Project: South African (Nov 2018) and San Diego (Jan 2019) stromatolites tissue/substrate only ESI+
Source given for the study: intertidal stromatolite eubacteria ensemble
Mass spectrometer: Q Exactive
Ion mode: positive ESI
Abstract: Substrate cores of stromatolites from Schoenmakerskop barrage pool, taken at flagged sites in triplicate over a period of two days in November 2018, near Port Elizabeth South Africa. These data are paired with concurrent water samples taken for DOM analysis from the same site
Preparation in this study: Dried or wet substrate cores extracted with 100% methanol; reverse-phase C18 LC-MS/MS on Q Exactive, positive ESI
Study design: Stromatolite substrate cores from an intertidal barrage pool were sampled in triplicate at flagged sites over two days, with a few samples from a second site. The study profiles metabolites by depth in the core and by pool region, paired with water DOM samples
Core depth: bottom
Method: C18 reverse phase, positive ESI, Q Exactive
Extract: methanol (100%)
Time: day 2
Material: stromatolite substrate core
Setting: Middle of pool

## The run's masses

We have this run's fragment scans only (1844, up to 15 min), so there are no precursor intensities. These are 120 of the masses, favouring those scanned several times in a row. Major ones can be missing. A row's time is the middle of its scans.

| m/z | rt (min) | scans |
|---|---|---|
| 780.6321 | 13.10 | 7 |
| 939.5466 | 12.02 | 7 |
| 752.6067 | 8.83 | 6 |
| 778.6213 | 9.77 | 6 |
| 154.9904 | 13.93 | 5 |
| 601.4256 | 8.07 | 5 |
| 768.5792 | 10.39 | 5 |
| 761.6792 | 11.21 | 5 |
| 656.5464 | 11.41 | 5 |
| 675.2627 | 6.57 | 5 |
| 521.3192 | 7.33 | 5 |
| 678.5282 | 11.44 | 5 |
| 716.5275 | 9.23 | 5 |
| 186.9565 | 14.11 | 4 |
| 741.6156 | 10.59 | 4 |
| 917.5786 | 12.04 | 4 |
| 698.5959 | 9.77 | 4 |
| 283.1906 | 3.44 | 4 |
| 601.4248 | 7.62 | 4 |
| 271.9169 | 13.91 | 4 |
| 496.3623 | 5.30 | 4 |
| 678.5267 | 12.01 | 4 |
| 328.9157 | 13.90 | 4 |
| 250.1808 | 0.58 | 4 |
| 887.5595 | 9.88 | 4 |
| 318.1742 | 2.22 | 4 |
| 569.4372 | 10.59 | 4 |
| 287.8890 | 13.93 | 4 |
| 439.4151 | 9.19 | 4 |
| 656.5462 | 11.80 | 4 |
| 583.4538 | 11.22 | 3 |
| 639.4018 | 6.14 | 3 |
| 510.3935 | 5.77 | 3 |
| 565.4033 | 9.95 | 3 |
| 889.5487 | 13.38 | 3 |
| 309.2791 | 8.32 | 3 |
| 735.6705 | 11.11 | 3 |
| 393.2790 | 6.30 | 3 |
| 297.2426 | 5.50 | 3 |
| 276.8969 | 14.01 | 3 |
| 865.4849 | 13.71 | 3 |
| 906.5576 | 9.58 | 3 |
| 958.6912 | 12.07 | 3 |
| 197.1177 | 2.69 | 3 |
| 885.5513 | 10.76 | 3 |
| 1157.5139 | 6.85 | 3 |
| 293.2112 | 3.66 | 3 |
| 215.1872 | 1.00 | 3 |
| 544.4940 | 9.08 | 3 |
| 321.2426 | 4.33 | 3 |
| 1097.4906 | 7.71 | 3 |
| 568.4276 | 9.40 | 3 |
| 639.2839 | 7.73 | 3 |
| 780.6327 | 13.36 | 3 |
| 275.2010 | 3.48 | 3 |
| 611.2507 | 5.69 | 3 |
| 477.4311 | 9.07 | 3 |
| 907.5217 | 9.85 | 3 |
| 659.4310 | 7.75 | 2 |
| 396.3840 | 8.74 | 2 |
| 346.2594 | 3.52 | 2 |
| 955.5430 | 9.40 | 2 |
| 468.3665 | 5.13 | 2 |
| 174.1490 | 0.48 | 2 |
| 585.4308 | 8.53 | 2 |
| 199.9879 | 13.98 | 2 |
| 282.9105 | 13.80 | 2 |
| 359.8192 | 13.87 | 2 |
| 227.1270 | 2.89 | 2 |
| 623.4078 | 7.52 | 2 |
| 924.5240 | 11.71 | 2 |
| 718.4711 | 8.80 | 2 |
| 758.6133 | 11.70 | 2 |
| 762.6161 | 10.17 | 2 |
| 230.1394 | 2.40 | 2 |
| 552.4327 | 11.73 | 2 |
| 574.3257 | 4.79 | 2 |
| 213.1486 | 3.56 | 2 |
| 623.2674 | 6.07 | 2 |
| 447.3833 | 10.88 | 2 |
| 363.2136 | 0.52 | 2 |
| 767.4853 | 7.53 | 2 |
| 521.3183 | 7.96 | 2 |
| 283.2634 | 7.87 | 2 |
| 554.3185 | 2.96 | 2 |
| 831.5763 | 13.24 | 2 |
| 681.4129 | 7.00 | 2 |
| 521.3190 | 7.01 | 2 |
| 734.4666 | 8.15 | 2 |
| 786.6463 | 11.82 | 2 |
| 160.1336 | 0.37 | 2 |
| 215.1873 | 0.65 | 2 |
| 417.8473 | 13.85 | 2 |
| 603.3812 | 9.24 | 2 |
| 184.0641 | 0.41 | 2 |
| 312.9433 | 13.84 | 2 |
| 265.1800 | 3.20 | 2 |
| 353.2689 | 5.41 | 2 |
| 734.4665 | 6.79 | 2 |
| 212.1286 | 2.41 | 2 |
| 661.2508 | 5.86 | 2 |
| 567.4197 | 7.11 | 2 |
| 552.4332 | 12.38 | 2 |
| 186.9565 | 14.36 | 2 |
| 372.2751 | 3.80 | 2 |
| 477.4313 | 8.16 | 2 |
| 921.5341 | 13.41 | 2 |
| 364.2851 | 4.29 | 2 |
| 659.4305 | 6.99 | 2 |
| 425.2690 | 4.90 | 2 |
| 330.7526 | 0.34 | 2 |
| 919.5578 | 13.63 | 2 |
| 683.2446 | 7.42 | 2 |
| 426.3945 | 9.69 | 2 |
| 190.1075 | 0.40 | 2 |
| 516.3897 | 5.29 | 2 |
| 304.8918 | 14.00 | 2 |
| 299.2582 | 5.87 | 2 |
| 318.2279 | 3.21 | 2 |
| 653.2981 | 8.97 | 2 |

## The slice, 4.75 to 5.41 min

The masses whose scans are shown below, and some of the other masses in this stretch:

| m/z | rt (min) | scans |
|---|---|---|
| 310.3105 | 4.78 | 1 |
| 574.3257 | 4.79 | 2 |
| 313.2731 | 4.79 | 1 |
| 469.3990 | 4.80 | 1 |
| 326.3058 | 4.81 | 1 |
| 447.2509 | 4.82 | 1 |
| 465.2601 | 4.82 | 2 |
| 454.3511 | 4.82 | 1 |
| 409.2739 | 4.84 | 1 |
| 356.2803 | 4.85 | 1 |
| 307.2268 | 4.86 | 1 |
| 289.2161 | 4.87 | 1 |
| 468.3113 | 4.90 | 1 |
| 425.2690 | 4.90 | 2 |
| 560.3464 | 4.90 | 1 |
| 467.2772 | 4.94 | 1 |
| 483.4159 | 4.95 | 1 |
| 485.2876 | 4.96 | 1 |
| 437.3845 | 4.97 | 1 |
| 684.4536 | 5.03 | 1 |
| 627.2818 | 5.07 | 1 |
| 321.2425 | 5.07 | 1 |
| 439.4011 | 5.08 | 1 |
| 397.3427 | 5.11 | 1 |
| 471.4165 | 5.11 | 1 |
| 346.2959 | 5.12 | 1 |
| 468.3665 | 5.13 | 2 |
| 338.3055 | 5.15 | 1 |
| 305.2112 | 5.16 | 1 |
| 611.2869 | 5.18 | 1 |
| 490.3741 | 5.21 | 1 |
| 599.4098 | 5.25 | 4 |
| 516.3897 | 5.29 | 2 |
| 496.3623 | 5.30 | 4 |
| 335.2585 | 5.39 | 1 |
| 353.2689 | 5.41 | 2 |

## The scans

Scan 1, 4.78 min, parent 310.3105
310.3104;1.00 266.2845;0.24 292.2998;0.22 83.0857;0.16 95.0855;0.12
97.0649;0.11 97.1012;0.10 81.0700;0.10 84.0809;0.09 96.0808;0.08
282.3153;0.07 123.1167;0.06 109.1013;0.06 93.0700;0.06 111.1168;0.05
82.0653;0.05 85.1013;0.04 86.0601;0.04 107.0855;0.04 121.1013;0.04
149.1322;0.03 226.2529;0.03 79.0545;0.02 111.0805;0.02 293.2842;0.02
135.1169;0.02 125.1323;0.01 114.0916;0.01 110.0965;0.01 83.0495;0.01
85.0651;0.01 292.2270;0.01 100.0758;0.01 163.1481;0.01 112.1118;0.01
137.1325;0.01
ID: Composition C20H40NO+; not identified further.
Annotated peaks:
m/z 79.0545 C6H7+
m/z 81.0700 C6H9+
m/z 82.0653 C5H8N+
m/z 83.0495 C5H7O+
m/z 83.0857 C6H11+
m/z 84.0809 C5H10N+
m/z 85.0651 C5H9O+
m/z 85.1013 C6H13+
m/z 86.0601 C4H8NO+
m/z 93.0700 C7H9+
m/z 95.0855 C7H11+
m/z 96.0808 C6H10N+
m/z 97.0649 C6H9O+
m/z 97.1012 C7H13+
m/z 100.0758 C5H10NO+
m/z 107.0855 C8H11+
m/z 109.1013 C8H13+
m/z 110.0965 C7H12N+
m/z 111.0805 C7H11O+ (C13H29N lost)
m/z 111.1168 C8H15+ (C12H25NO lost)
m/z 114.0916 C6H12NO+ (C14H28 lost)
m/z 121.1013 C9H13+
m/z 123.1167 C9H15+ (C11H25NO lost)
m/z 125.1323 C9H17+ (C11H23NO lost)
m/z 135.1169 C10H15+
m/z 149.1322 C11H17+
m/z 163.1481 C12H19+
m/z 226.2529 C15H32N+ (C5H8O lost)
m/z 266.2845 C18H36N+ (C2H4O lost)
m/z 282.3153 C19H40N+ (CO lost)
m/z 292.2998 C20H38N+ (H2O lost)
m/z 293.2842 C20H37O+ (NH3 lost)
m/z 310.3104 C20H40NO+ precursor

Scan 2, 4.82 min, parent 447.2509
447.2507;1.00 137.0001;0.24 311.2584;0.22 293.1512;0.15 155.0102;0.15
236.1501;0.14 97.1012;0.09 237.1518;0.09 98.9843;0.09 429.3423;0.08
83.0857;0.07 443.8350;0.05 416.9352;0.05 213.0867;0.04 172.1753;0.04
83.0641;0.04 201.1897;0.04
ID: Composition C27H36NaO4+; not identified further. Another ion of the same compound would help confirm this.

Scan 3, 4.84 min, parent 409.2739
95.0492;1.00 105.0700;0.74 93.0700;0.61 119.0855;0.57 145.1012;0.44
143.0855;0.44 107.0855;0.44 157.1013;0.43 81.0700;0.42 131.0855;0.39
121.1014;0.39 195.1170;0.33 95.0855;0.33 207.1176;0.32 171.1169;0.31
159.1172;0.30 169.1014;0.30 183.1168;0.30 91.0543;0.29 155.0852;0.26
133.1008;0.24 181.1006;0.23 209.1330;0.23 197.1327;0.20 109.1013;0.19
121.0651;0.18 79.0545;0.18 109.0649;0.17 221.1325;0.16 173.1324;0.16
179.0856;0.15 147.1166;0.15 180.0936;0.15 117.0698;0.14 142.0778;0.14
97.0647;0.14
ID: Composition C27H37O3+; not identified further.
Annotated peaks:
m/z 79.0545 C6H7+
m/z 81.0700 C6H9+
m/z 91.0543 C7H7+
m/z 93.0700 C7H9+
m/z 95.0492 C6H7O+
m/z 95.0855 C7H11+
m/z 97.0647 C6H9O+
m/z 105.0700 C8H9+
m/z 107.0855 C8H11+
m/z 109.0649 C7H9O+
m/z 109.1013 C8H13+
m/z 117.0698 C9H9+
m/z 119.0855 C9H11+
m/z 121.0651 C8H9O+
m/z 121.1014 C9H13+
m/z 131.0855 C10H11+
m/z 133.1008 C10H13+
m/z 142.0778 C11H10+•
m/z 143.0855 C11H11+
m/z 145.1012 C11H13+
m/z 147.1166 C11H15+
m/z 155.0852 C12H11+
m/z 157.1013 C12H13+
m/z 159.1172 C12H15+
m/z 169.1014 C13H13+
m/z 171.1169 C13H15+
m/z 173.1324 C13H17+
m/z 179.0856 C14H11+
m/z 180.0936 C14H12+•
m/z 181.1006 C14H13+
m/z 183.1168 C14H15+
m/z 195.1170 C15H15+
m/z 197.1327 C15H17+
m/z 207.1176 C16H15+
m/z 209.1330 C16H17+
m/z 221.1325 C17H17+ (C10H20O3 lost)

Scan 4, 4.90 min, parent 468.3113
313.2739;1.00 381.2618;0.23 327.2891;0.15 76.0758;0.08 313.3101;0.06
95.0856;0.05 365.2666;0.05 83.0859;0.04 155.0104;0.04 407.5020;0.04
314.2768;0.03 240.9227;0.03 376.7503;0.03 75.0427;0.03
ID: Tentative composition C22H47NO7P+. This scan alone may not settle the call.
Annotated peaks:
m/z 76.0758 C3H10NO+
m/z 83.0859 C6H11+
m/z 95.0856 C7H11+
m/z 155.0104 C3H8O5P+
m/z 313.2739 C19H37O3+ (C3H10NO4P lost)
m/z 313.3101 C20H41O2+ (C2H6NO5P lost)
m/z 327.2891 C20H39O3+ (C2H8NO4P lost)

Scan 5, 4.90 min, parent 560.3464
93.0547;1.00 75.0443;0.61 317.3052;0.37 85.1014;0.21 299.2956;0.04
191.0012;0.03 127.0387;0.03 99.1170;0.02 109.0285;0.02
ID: A weak lead: SQMG O-16:0, C25H50O10S, [M+NH4]+.
Annotated peaks:
m/z 75.0443 C3H7O2+
m/z 85.1014 C6H13+
m/z 93.0547 C3H9O3+
m/z 299.2956 C19H39O2+
m/z 317.3052 C19H41O3+

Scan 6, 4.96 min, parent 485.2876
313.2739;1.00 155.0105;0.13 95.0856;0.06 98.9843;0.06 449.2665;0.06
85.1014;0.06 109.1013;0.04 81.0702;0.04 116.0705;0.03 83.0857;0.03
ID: Probably LPG 16:0, C22H45O9P, as [M+H]+.
Annotated peaks:
m/z 85.1014 C6H13+
m/z 95.0856 C7H11+
m/z 98.9843 H4O4P+
m/z 109.1013 C8H13+
m/z 155.0105 C3H8O5P+
m/z 313.2739 C19H37O3+ (C3H9O6P lost)
m/z 449.2665 C22H42O7P+ (2 H2O lost)

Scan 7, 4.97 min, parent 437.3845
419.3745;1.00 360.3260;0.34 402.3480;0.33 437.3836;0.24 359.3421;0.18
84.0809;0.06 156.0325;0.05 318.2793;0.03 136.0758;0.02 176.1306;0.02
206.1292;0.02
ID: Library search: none. Ranked ion formulas (unconfirmed): C25H49N4O2+, score 0.36. Mass differences fit H2O to 419.3745, H2O + NH3 to 402.3480. Small ions: 84.0809 C5H10N+.

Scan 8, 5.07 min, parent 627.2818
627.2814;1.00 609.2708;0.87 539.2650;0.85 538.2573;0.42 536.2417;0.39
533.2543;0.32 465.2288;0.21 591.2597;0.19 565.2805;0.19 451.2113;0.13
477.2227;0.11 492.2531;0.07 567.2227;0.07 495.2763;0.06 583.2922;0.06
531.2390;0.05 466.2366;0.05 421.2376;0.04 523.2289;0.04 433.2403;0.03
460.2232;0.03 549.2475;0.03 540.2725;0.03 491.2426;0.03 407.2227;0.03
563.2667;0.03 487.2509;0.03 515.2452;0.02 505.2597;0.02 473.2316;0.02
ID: Likely formula C35H38N4O7 ([M+H]+, ion C35H39N4O7+). Likely class: Tetrapyrroles and derivatives.
Annotated peaks:
m/z 465.2288 C29H29N4O2+ (C6H10O5 lost)
m/z 477.2227 C34H27N3+•
m/z 492.2531 C33H34NO3+ (C2H5N3O4 lost)
m/z 539.2650 C32H35N4O4+ (C3H4O3 lost)
m/z 565.2805 C34H37N4O4+ (CH2O3 lost)
m/z 567.2227 C32H31N4O6+ (C3H8O lost)
m/z 583.2922 C34H39N4O5+ (CO2 lost)
m/z 591.2597 C35H35N4O5+ (2 H2O lost)
m/z 609.2708 C35H37N4O6+ (H2O lost)
m/z 627.2814 C35H39N4O7+ precursor

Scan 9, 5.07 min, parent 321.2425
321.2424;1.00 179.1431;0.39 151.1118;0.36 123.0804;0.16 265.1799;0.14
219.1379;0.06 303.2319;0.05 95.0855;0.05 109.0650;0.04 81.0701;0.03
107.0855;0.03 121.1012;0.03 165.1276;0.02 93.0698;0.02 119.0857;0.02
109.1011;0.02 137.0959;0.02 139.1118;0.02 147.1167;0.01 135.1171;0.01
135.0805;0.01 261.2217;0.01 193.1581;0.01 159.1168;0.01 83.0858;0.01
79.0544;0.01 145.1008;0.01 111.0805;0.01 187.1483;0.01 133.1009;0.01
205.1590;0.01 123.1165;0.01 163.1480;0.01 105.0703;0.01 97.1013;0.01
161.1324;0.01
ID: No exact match. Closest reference: FA 18:3 ([M+H]+ 279.2319), shifted by +42.0106 (+C2H2O). 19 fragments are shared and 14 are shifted. So [M+H]+ of C20H32O3. Treat the relationship as a lead only.
Annotated peaks:
m/z 79.0544 C6H7+
m/z 81.0701 C6H9+
m/z 83.0858 C6H11+
m/z 93.0698 C7H9+
m/z 95.0855 C7H11+
m/z 97.1013 C7H13+
m/z 105.0703 C8H9+
m/z 107.0855 C8H11+
m/z 109.0650 C7H9O+
m/z 109.1011 C8H13+
m/z 111.0805 C7H11O+
m/z 119.0857 C9H11+
m/z 121.1012 C9H13+
m/z 123.0804 C8H11O+ (C12H22O2 lost)
m/z 123.1165 C9H15+ (C11H18O3 lost)
m/z 133.1009 C10H13+ (C10H20O3 lost)
m/z 135.0805 C9H11O+ (C11H22O2 lost)
m/z 135.1171 C10H15+ (C10H18O3 lost)
m/z 137.0959 C9H13O+ (C11H20O2 lost)
m/z 139.1118 C9H15O+ (C11H18O2 lost)
m/z 145.1008 C11H13+ (C9H20O3 lost)
m/z 147.1167 C11H15+ (C9H18O3 lost)
m/z 151.1118 C10H15O+ (C10H18O2 lost)
m/z 159.1168 C12H15+ (C8H18O3 lost)
m/z 161.1324 C12H17+ (C8H16O3 lost)
m/z 163.1480 C12H19+ (C8H14O3 lost)
m/z 165.1276 C11H17O+ (C9H16O2 lost)
m/z 179.1431 C12H19O+ (C8H14O2 lost)
m/z 187.1483 C14H19+ (C6H14O3 lost)
m/z 193.1581 C13H21O+ (C7H12O2 lost)
m/z 205.1590 C14H21O+ (C6H12O2 lost)
m/z 219.1379 C14H19O2+ (C6H14O lost)
m/z 261.2217 C18H29O+ (C2H4O2 lost)
m/z 265.1799 C16H25O3+ (C4H8 lost)
m/z 303.2319 C20H31O2+ (H2O lost)
m/z 321.2424 C20H33O3+ precursor

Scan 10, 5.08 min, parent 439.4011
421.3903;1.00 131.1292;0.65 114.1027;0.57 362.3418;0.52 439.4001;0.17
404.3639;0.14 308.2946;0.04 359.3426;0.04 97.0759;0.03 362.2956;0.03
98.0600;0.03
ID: Tentative composition C25H51N4O2+.
Chance of each structure for C25H50N4O2 [M+H]+:
0.29 CCCCCCCCCCCCC(=O)N1CCCCC1CNC(=O)C(N)CCCCN
0.71 something else
Annotated peaks:
m/z 114.1027 C5H12N3+
m/z 131.1292 C5H15N4+
m/z 308.2946 C20H38NO+ (C5H13N3O lost)
m/z 362.3418 C24H44NO+ (CH7N3O lost)
m/z 404.3639 C25H46N3O+ (H2O + NH3 lost)
m/z 421.3903 C25H49N4O+ (H2O lost)
m/z 439.4001 C25H51N4O2+ precursor

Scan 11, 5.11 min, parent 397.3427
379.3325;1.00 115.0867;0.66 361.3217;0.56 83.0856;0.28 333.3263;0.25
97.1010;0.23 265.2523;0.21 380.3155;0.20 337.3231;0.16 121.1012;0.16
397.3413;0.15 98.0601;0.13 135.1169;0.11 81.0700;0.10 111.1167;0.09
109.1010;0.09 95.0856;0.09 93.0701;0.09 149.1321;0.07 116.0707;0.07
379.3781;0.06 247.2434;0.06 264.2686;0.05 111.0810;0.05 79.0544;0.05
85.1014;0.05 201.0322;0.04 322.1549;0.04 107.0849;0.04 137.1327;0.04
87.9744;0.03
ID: Likely formula C23H44N2O3 ([M+H]+, ion C23H45N2O3+). Likely class: Carboxylic acids and derivatives.
Annotated peaks:
m/z 79.0544 C6H7+
m/z 81.0700 C6H9+
m/z 83.0856 C6H11+
m/z 85.1014 C6H13+
m/z 93.0701 C7H9+
m/z 95.0856 C7H11+
m/z 97.1010 C7H13+
m/z 98.0601 C5H8NO+
m/z 109.1010 C8H13+
m/z 111.0810 C7H11O+
m/z 111.1167 C8H15+
m/z 115.0867 C5H11N2O+
m/z 116.0707 C5H10NO2+
m/z 121.1012 C9H13+
m/z 135.1169 C10H15+
m/z 149.1321 C11H17+
m/z 247.2434 C18H31+ (C5H14N2O3 lost)
m/z 264.2686 C18H34N+ (C5H11NO3 lost)
m/z 265.2523 C18H33O+ (C5H12N2O2 lost)
m/z 333.3263 C22H41N2+ (CH2O2 + H2O lost)
m/z 337.3231 C21H41N2O+ (C2H4O2 lost)
m/z 361.3217 C23H41N2O+ (2 H2O lost)
m/z 379.3325 C23H43N2O2+ (H2O lost)
m/z 380.3155 C23H42NO3+ (NH3 lost)
m/z 397.3413 C23H45N2O3+ precursor

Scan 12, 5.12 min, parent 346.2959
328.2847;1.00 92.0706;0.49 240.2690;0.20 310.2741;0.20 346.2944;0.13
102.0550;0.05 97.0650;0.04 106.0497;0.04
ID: Likely formula C19H39NO4 ([M+H]+, ion C19H40NO4+).
Chance of each structure for C19H39NO4 [M+H]+:
0.14 CCCCCCCCCCCCCCC(O)C(=O)NC(CO)CO (in silico)
0.86 something else
Annotated peaks:
m/z 92.0706 C3H10NO2+
m/z 102.0550 C4H8NO2+
m/z 240.2690 C16H34N+ (C3H6O4 lost)
m/z 310.2741 C19H36NO2+ (2 H2O lost)
m/z 328.2847 C19H38NO3+ (H2O lost)
m/z 346.2944 C19H40NO4+ precursor

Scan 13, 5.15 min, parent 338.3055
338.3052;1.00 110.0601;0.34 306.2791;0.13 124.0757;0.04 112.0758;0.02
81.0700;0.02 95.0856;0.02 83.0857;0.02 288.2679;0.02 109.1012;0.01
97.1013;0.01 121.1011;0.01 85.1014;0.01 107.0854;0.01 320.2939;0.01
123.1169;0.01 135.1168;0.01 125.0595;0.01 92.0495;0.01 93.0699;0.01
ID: Composition C21H40NO2+; not identified further.
Annotated peaks:
m/z 81.0700 C6H9+
m/z 83.0857 C6H11+
m/z 95.0856 C7H11+
m/z 109.1012 C8H13+
m/z 110.0601 C6H8NO+
m/z 112.0758 C6H10NO+
m/z 124.0757 C7H10NO+
m/z 288.2679 C20H34N+
m/z 306.2791 C20H36NO+ (CH4O lost)
m/z 338.3052 C21H40NO2+ precursor

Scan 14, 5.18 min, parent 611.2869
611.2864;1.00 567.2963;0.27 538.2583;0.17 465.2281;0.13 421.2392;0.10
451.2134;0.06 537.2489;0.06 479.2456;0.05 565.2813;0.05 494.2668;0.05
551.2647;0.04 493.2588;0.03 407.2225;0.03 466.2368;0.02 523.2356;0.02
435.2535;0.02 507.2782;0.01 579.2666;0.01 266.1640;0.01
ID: Likely formula C35H38N4O6 ([M+H]+, ion C35H39N4O6+). Likely class: Tetrapyrroles and derivatives.
Chance of each structure for C35H38N4O6 [M+H]+:
0.06 CCC1=C(C)C2=NC1=CC1=NC(=C(CC(=O)OC)C3=NC(=CC4=NC(=C2)C(CC)=C4C)C(C)C3CCC(=O)O)C(C(=O)O)=C1C (in silico)
0.06 CCC1c2cc3[nH]c4c(c3C)C(=O)C(C(=O)O)c4c3nc(cc4[nH]c(cc(n2)C1C)c(C(C)=O)c4C)C(C)C3CCC(=O)OC
0.88 something else
Annotated peaks:
m/z 479.2456 C30H31N4O2+ (C5H8O4 lost)
m/z 523.2356 C31H31N4O4+ (C4H8O2 lost)
m/z 537.2489 C32H33N4O4+ (C3H6O2 lost)
m/z 538.2583 C34H36NO5+ (CH3N3O lost)
m/z 551.2647 C33H35N4O4+ (C2H4O2 lost)
m/z 565.2813 C34H37N4O4+ (CH2O2 lost)
m/z 567.2963 C34H39N4O4+ (CO2 lost)
m/z 611.2864 C35H39N4O6+ precursor

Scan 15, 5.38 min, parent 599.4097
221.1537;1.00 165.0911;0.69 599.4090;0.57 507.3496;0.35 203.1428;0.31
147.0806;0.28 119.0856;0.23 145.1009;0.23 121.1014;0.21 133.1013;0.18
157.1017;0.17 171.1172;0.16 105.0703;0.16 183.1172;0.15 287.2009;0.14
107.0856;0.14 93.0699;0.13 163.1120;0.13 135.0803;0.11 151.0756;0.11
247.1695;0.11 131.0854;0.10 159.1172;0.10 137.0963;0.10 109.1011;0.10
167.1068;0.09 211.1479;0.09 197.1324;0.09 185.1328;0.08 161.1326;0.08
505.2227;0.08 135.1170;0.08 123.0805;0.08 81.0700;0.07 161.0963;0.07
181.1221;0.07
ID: Tentative composition C40H55O4+.
Annotated peaks:
m/z 81.0700 C6H9+
m/z 93.0699 C7H9+
m/z 105.0703 C8H9+
m/z 107.0856 C8H11+
m/z 109.1011 C8H13+
m/z 119.0856 C9H11+
m/z 121.1014 C9H13+
m/z 123.0805 C8H11O+
m/z 131.0854 C10H11+
m/z 133.1013 C10H13+
m/z 135.0803 C9H11O+
m/z 135.1170 C10H15+
m/z 137.0963 C9H13O+
m/z 145.1009 C11H13+
m/z 147.0806 C10H11O+
m/z 151.0756 C9H11O2+
m/z 157.1017 C12H13+
m/z 159.1172 C12H15+
m/z 161.0963 C11H13O+
m/z 161.1326 C12H17+
m/z 163.1120 C11H15O+
m/z 165.0911 C10H13O2+
m/z 167.1068 C10H15O2+
m/z 171.1172 C13H15+
m/z 181.1221 C11H17O2+
m/z 183.1172 C14H15+
m/z 185.1328 C14H17+
m/z 197.1324 C15H17+
m/z 203.1428 C14H19O+
m/z 211.1479 C16H19+
m/z 221.1537 C14H21O2+
m/z 247.1695 C16H23O2+
m/z 287.2009 C19H27O2+
m/z 507.3496 C33H47O4+ (C7H8 lost)
m/z 599.4090 C40H55O4+ precursor

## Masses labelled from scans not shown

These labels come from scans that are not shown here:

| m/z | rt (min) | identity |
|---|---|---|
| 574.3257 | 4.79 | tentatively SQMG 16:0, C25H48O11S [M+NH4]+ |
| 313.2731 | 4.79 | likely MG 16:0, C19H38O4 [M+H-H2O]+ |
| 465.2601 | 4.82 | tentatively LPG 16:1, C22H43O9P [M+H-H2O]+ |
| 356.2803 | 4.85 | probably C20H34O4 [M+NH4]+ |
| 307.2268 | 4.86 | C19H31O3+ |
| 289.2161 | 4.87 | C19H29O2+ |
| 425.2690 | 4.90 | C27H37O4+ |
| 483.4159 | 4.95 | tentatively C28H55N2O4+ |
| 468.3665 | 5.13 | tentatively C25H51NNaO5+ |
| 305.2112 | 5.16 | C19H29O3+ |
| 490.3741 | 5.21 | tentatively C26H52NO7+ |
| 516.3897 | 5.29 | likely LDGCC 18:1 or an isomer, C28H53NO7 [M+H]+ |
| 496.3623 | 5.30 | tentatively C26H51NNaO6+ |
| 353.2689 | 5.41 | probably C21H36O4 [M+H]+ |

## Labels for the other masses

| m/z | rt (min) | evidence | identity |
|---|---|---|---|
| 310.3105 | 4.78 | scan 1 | C20H40NO+ |
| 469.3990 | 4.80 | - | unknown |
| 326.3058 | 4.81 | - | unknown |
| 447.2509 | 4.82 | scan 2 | probably C27H36NaO4+ |
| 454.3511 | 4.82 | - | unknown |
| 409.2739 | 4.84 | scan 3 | C27H37O3+ |
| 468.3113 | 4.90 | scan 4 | tentatively C22H47NO7P+ |
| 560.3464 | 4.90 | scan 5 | tentatively SQMG O-16:0, C25H50O10S [M+NH4]+ |
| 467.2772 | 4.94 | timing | probably [M+H-H2O]+ of the molecule that gives 485.2876 (likely LPG 16:0) |
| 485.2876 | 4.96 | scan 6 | likely LPG 16:0, C22H45O9P [M+H]+ |
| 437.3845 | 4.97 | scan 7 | unknown |
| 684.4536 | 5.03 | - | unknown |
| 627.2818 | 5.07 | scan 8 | probably C35H38N4O7 [M+H]+ |
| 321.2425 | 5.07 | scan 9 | probably C20H32O3 [M+H]+ |
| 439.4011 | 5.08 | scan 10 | tentatively C25H51N4O2+ |
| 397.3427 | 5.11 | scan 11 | probably C23H44N2O3 [M+H]+ |
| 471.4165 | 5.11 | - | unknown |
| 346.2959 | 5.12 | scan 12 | probably C19H39NO4 [M+H]+ |
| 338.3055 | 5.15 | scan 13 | C21H40NO2+ |
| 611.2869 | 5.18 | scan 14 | probably C35H38N4O6 [M+H]+ |
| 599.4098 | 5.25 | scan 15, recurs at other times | tentatively C40H55O4+ (perhaps background, or a peak's tail) |
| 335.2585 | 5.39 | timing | probably [M+H-H2O]+ of the molecule that gives 353.2689 (C21H36O4) |

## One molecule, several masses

- At 4.96 min, 2 masses probably come from one molecule, likely LPG 16:0 (C22H45O9P): 485.2876 [M+H]+ and 467.2772 [M+H-H2O]+.
- At 5.41 min, 2 masses probably come from one molecule, C21H36O4: 353.2689 [M+H]+ and 335.2585 [M+H-H2O]+.